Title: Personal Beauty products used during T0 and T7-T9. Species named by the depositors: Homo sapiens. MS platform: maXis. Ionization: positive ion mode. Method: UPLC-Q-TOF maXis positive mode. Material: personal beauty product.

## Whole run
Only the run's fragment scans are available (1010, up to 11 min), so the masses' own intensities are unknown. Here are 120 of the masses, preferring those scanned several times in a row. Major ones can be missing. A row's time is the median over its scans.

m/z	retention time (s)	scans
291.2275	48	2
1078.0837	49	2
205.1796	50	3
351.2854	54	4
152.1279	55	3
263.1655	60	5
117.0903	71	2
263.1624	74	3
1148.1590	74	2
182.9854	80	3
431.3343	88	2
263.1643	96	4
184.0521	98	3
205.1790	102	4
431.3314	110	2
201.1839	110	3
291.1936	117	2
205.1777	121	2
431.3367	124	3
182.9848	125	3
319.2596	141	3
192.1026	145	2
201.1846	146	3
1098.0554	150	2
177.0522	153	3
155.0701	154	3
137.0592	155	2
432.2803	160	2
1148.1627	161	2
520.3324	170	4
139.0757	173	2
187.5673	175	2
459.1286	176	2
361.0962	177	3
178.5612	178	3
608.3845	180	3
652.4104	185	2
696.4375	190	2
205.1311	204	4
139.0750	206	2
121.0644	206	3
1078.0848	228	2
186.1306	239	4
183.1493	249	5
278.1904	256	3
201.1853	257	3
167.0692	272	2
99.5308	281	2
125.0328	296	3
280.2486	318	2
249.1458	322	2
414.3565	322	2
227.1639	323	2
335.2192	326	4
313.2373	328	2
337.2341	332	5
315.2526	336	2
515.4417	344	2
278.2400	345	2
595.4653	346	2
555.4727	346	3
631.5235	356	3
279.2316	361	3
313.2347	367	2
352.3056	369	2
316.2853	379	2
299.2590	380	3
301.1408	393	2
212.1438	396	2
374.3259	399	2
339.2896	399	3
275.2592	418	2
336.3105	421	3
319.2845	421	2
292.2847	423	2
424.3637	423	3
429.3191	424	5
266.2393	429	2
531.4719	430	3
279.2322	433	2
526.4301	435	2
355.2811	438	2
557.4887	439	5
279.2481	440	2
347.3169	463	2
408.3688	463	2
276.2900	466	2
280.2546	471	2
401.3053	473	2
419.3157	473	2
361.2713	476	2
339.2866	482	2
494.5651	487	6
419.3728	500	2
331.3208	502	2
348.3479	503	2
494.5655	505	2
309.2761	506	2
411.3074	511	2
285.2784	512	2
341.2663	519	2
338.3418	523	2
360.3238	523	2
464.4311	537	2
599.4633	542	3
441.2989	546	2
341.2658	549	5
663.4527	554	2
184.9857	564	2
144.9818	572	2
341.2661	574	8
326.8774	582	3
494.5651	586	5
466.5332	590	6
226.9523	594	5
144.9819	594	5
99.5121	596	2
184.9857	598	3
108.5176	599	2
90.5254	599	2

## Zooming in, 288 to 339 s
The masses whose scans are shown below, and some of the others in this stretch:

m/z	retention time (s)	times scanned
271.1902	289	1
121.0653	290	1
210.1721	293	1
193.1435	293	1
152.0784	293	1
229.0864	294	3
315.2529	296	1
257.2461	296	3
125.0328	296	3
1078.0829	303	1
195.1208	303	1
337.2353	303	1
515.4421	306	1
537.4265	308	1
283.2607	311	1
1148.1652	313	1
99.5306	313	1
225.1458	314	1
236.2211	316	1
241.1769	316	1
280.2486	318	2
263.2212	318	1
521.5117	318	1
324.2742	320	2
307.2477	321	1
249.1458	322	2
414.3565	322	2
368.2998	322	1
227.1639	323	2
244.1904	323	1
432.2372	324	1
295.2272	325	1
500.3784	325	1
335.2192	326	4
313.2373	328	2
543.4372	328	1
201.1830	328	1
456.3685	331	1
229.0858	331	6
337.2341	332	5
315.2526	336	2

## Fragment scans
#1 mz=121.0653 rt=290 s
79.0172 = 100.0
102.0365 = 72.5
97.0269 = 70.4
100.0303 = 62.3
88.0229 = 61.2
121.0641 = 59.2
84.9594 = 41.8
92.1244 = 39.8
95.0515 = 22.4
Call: Ion formula probably C8H9O+. The call may need more than this one scan.

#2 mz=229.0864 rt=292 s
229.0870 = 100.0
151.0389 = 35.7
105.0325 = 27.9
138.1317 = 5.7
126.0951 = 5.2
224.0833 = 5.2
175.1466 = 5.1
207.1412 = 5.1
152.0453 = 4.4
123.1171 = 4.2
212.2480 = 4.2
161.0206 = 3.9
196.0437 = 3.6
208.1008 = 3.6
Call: Ion C14H13O3+, likely [M+H]+ of C14H12O3; structure open.
Chance of each structure for C14H12O3 [M+H]+:
oxybenzone, COc1ccc(C(=O)c2ccccc2)c(O)c1, p=0.44
(4-hydroxy-3-methoxyphenyl)-phenylmethanone, COc1cc(C(=O)c2ccccc2)ccc1O, p=0.04
none of these, p=0.52
Assigned peaks:
m/z 105.0325 C7H5O+ (loss of C7H8O2)
m/z 151.0389 C8H7O3+ (loss of C6H6)
m/z 229.0870 precursor

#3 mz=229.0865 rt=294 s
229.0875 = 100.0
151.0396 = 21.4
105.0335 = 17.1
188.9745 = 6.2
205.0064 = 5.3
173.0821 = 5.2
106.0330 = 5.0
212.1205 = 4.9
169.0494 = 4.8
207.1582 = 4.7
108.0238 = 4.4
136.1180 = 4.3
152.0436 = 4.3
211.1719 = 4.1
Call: Ion C14H13O3+, likely [M+H]+ of C14H12O3; structure open.

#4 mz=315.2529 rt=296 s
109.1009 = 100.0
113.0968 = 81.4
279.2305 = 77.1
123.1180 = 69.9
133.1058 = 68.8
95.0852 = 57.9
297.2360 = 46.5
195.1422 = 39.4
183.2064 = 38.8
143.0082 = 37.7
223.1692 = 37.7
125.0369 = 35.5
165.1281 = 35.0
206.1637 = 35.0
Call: Ion formula probably C18H35O4+. Much of the strong signal is not assigned to this ion.

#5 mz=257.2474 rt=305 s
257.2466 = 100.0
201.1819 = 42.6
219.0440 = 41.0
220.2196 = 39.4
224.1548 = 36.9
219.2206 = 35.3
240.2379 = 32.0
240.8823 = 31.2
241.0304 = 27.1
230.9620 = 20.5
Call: Ion formula probably C16H33O2+. May be an in-source fragment. Much of the strong signal is not assigned to this ion.

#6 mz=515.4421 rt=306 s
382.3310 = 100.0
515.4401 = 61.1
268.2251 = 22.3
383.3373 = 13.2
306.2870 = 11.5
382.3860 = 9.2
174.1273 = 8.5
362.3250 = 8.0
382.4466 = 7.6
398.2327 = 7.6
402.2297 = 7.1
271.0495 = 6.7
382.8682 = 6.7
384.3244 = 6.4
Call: Candidate ion formulas, none certain: C29H59N2O5+ 0.20.

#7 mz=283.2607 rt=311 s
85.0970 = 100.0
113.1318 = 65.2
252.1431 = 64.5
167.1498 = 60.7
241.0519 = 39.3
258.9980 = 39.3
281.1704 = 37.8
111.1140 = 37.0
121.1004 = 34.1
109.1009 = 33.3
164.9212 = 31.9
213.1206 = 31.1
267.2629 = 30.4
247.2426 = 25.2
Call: By mass alone: 113.1318 C8H17+, 109.1009 C8H13+.

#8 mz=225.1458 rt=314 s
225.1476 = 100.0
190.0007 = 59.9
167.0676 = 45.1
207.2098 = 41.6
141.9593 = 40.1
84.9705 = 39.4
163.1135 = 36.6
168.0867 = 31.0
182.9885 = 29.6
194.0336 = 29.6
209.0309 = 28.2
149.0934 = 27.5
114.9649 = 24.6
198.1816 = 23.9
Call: Composition C11H22NaO3+; not identified further. Another ion of the same compound would help confirm this. Much of the strong signal is not assigned to this ion.

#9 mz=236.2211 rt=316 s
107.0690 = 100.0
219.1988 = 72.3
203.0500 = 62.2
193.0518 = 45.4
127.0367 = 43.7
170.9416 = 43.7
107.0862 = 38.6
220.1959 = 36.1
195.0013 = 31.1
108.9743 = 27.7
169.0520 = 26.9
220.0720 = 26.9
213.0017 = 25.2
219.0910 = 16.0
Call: By mass alone: 107.0690 C4H11O3+.

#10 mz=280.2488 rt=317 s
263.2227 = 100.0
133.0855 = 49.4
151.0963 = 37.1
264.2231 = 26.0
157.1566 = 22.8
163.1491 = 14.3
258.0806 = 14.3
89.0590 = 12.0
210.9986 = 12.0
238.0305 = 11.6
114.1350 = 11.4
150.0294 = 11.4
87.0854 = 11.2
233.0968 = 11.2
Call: Mass differences fit NH3 to 263.2227.

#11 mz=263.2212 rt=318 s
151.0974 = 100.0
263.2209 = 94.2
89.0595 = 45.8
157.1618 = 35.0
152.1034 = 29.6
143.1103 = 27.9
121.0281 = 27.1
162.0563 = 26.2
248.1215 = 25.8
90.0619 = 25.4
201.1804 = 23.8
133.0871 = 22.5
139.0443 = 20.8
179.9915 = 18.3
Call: [M+H]+ of C14H30O4, probably 2-[2-(2-octoxyethoxy)ethoxy]ethanol, CCCCCCCCOCCOCCOCCO.

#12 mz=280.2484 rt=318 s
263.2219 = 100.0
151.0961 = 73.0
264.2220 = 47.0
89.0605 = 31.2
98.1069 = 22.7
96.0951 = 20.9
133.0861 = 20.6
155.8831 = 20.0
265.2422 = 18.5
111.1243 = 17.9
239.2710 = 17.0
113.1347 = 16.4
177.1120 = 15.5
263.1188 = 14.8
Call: Appears at about the same time as scan 11, and together they fit one molecule, C14H30O4, as [M+H]+ there and [M+NH4]+ here. From this scan alone: Mass differences fit NH3 to 263.2219.

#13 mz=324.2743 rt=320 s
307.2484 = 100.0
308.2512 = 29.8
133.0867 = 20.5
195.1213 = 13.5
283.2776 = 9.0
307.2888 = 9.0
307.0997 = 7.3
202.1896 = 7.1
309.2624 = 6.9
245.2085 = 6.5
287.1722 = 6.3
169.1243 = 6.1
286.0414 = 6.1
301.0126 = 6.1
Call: Ion formula probably C16H38NO5+.
Chance of each structure for C16H34O5 [M+NH4]+:
CCCCCCCCOCCOCCOCCOCCO, p=0.50
none of these, p=0.50
Assigned peaks:
m/z 133.0867 C6H13O3+
m/z 195.1213 C8H19O5+ (loss of C8H19N)
m/z 307.2484 C16H35O5+ (loss of NH3)

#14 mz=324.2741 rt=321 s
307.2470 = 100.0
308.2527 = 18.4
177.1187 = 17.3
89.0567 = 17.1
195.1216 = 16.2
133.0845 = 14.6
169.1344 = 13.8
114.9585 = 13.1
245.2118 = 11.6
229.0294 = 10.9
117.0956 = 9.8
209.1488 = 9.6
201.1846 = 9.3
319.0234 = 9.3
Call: Ion formula probably C16H38NO5+. Another ion of the same compound would help confirm this.
Assigned peaks:
m/z 133.0845 C6H13O3+
m/z 195.1216 C8H19O5+ (loss of C8H19N)
m/z 245.2118 C14H29O3+
m/z 307.2470 C16H35O5+ (loss of NH3)

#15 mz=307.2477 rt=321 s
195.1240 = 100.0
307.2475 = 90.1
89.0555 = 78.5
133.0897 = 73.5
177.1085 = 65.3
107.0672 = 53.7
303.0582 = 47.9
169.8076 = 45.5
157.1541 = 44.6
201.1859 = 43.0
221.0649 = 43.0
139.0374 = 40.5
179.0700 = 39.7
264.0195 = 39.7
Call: Ion C16H35O5+, likely [M+H]+ of C16H34O5; structure open. Much of the strong signal is not assigned to this ion.

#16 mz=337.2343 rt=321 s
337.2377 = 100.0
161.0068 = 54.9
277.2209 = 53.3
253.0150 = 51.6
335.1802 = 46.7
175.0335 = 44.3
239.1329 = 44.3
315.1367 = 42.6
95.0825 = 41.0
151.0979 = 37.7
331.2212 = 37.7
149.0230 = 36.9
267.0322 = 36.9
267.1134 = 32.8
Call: Ion formula probably C18H34NaO4+. Another ion of the same compound would help confirm this. Much of the strong signal is not assigned to this ion.

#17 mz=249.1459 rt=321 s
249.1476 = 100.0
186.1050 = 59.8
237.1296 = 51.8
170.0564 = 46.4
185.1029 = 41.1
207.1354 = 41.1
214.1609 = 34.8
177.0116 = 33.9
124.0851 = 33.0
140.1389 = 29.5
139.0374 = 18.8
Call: Composition C13H22NaO3+; not identified further. Another ion of the same compound would help confirm this. Much of the strong signal is not assigned to this ion.

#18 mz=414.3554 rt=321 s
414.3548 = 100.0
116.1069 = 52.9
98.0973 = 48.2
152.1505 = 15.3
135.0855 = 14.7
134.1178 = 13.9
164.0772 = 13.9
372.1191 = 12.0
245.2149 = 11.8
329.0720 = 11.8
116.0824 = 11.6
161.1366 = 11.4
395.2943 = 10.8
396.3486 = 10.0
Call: Candidate ion formulas, none certain: C24H48NO4+ 0.58. The first would be C24H47NO4 as [M+H]+. If C24H48NO4+: fragments: 396.3486 C24H46NO3+, 134.1178 C6H16NO2+, 116.1069 C6H14NO+, 98.0973 C6H12N+.

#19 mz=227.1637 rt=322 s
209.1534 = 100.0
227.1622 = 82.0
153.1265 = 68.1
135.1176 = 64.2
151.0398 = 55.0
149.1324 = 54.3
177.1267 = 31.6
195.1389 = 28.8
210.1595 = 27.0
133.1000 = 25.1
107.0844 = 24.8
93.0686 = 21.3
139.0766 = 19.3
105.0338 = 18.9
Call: Composition C13H23O3+; not identified further.
Assigned peaks:
m/z 93.0686 C7H9+ (loss of C6H14O3)
m/z 105.0338 C7H5O+
m/z 107.0844 C8H11+ (loss of C5H12O3)
m/z 133.1000 C10H13+
m/z 135.1176 C10H15+ (loss of C3H8O3)
m/z 139.0766 C8H11O2+ (loss of C5H12O)
m/z 149.1324 C11H17+ (loss of C2H6O3)
m/z 153.1265 C10H17O+ (loss of C3H6O2)
m/z 177.1267 C12H17O+
m/z 195.1389 C12H19O2+ (loss of CH4O)
m/z 209.1534 C13H21O2+ (loss of H2O)
m/z 227.1622 precursor

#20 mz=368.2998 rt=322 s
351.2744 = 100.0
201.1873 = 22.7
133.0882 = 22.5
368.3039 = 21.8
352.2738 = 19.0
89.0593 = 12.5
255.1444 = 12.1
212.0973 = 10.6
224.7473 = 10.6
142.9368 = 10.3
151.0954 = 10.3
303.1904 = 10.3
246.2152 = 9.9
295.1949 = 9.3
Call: Mass differences fit NH3 to 351.2744. By mass alone: 89.0593 C4H9O2+.

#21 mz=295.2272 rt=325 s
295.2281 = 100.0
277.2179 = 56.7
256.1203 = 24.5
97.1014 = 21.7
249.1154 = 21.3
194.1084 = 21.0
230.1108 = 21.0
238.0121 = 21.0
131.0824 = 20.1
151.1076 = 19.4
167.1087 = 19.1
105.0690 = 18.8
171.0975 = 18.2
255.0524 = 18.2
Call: Composition C18H31O3+; not identified further. Much of the strong signal is not assigned to this ion.

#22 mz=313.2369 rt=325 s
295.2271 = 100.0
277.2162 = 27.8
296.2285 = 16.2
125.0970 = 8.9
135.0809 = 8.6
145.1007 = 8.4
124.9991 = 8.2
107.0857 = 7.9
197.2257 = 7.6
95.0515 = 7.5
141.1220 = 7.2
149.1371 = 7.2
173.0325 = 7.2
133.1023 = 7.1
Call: Ion C18H33O4+, likely [M+H]+ of C18H32O4; structure open.
Assigned peaks:
m/z 107.0857 C8H11+
m/z 125.0970 C8H13O+ (loss of C10H20O3)
m/z 133.1023 C10H13+
m/z 135.0809 C9H11O+
m/z 145.1007 C11H13+
m/z 197.2257 C14H29+ (loss of C4H4O4)
m/z 277.2162 C18H29O2+ (loss of 2 H2O)
m/z 295.2271 C18H31O3+ (loss of H2O)

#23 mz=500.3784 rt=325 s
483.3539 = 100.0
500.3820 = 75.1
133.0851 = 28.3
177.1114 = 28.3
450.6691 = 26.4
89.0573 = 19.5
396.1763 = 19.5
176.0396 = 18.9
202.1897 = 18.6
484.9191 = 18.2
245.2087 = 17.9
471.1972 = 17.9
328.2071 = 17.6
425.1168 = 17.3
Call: Ion formula probably C24H54NO9+. The call may need more than this one scan. Much of the strong signal is not assigned to this ion.

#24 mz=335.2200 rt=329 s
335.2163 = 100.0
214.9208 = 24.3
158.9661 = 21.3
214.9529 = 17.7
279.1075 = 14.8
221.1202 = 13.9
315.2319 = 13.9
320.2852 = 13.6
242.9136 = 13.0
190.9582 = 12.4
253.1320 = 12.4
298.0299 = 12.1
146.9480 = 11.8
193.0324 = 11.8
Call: Appears at about the same time as scan 22, and together they fit one molecule, C18H32O4, as [M+H]+ there and [M+Na]+ here. The ion is then C18H32NaO4+.

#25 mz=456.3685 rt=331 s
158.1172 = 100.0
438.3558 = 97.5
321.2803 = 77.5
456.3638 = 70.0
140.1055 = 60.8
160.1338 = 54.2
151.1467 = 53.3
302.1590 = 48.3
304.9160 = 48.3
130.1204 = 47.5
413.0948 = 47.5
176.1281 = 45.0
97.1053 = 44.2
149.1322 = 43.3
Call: Ion formula probably C26H50NO5+. Much of the strong signal is not assigned to this ion.

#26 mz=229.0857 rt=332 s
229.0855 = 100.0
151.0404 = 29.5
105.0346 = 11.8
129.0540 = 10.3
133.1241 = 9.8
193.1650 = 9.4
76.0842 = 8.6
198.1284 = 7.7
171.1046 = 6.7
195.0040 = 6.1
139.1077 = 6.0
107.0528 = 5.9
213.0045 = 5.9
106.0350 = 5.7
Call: Ion C14H13O3+, likely [M+H]+ of C14H12O3; structure open.

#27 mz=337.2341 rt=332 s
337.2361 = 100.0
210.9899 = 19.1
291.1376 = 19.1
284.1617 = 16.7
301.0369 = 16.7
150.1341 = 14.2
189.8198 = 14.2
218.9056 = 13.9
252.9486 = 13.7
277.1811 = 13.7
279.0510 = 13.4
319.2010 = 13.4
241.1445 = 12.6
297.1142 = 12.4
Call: Ion formula probably C18H34NaO4+. Another ion of the same compound would help confirm this. Much of the strong signal is not assigned to this ion.

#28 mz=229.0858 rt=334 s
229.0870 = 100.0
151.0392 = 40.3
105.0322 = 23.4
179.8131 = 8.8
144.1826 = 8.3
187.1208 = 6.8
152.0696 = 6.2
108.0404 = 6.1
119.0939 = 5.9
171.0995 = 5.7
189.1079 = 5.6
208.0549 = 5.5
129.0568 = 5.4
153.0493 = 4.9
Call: Ion C14H13O3+, likely [M+H]+ of C14H12O3; structure open.

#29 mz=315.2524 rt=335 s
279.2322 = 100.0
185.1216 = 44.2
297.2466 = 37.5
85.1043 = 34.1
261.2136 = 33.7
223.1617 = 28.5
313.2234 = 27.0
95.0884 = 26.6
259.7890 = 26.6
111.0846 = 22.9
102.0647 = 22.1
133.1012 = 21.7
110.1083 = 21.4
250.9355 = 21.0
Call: Ion formula probably C18H35O4+. Much of the strong signal is not assigned to this ion.

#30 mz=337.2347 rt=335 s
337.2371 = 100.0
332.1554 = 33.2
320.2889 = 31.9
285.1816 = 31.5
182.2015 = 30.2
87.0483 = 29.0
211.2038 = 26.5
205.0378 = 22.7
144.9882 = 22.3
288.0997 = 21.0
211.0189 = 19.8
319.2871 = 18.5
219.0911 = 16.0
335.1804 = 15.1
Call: Ion formula probably C18H34NaO4+. Another ion of the same compound would help confirm this.

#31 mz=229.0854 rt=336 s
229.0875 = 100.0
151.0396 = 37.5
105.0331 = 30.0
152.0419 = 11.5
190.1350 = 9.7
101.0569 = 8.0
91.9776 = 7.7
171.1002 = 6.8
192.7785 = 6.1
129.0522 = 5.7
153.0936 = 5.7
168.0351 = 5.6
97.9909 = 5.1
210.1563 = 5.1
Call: [M+H]+ of C14H12O3; a weak lead is oxybenzone, COc1ccc(C(=O)c2ccccc2)c(O)c1 or something close to it.

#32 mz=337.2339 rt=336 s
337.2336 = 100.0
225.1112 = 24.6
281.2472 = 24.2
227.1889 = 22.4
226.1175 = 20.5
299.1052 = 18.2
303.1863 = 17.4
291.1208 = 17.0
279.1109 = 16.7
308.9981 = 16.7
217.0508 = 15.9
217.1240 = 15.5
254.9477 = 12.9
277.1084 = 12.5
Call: Ion formula probably C18H34NaO4+. Another ion of the same compound would help confirm this.

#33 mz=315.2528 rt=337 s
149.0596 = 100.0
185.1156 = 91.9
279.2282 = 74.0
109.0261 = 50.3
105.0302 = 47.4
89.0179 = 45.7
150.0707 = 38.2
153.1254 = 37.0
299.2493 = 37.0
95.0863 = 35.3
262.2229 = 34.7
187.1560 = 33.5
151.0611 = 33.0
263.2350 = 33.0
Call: Ion formula probably C18H35O4+. This scan alone may not settle the call. Much of the strong signal is not assigned to this ion.

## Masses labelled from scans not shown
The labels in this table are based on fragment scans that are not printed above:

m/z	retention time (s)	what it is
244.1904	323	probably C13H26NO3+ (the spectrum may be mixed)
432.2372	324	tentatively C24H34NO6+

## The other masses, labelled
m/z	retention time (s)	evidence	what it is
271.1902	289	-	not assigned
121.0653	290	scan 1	tentatively C8H9O+
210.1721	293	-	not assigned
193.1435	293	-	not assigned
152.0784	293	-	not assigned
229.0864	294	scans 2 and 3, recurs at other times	probably C14H12O3 [M+H]+ (perhaps background, or a peak's tail)
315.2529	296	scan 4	tentatively C18H35O4+ (the spectrum may be mixed)
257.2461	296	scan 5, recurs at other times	tentatively C16H33O2+ (the spectrum may be mixed) (perhaps background, or a peak's tail)
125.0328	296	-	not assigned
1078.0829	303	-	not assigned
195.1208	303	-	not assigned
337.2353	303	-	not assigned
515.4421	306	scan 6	not assigned
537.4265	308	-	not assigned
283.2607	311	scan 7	not assigned
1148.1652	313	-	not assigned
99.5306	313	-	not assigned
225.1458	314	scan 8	probably C11H22NaO3+ (the spectrum may be mixed)
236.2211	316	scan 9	not assigned
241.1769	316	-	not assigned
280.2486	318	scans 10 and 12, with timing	probably [M+NH4]+ of the molecule that gives 263.2212 (likely 2-[2-(2-octoxyethoxy)ethoxy]ethanol), usually a lab contaminant
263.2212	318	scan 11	likely 2-[2-(2-octoxyethoxy)ethoxy]ethanol, C14H30O4 [M+H]+, usually a lab contaminant
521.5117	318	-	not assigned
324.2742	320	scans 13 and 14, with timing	probably [M+NH4]+ of the molecule that gives 307.2477 (C16H34O5)
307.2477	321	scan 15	probably C16H34O5 [M+H]+ (the spectrum may be mixed)
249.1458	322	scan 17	probably C13H22NaO3+ (the spectrum may be mixed)
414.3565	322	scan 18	not assigned
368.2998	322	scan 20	not assigned
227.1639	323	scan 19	C13H23O3+
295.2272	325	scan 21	probably C18H31O3+ (the spectrum may be mixed)
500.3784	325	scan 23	tentatively C24H54NO9+ (the spectrum may be mixed)
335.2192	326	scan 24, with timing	probably [M+Na]+ of the molecule that gives 313.2373 (C18H32O4)
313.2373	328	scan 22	probably C18H32O4 [M+H]+
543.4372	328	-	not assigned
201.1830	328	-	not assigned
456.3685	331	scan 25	tentatively C26H50NO5+ (the spectrum may be mixed)
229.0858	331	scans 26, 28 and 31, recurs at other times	tentatively oxybenzone or an isomer, C14H12O3 [M+H]+ (perhaps background, or a peak's tail)
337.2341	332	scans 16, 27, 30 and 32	tentatively C18H34NaO4+ (the spectrum may be mixed)
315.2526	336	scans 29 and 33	tentatively C18H35O4+ (the spectrum may be mixed)

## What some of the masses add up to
- At 318 s, 2 masses probably come from one molecule, likely 2-[2-(2-octoxyethoxy)ethoxy]ethanol (C14H30O4), usually a lab contaminant: 263.2212 [M+H]+ and 280.2486 [M+NH4]+.
- At 321 s, 2 masses probably come from one molecule, C16H34O5: 307.2477 [M+H]+ and 324.2742 [M+NH4]+.
- At 328 s, 2 masses probably come from one molecule, C18H32O4: 313.2373 [M+H]+ and 335.2192 [M+Na]+.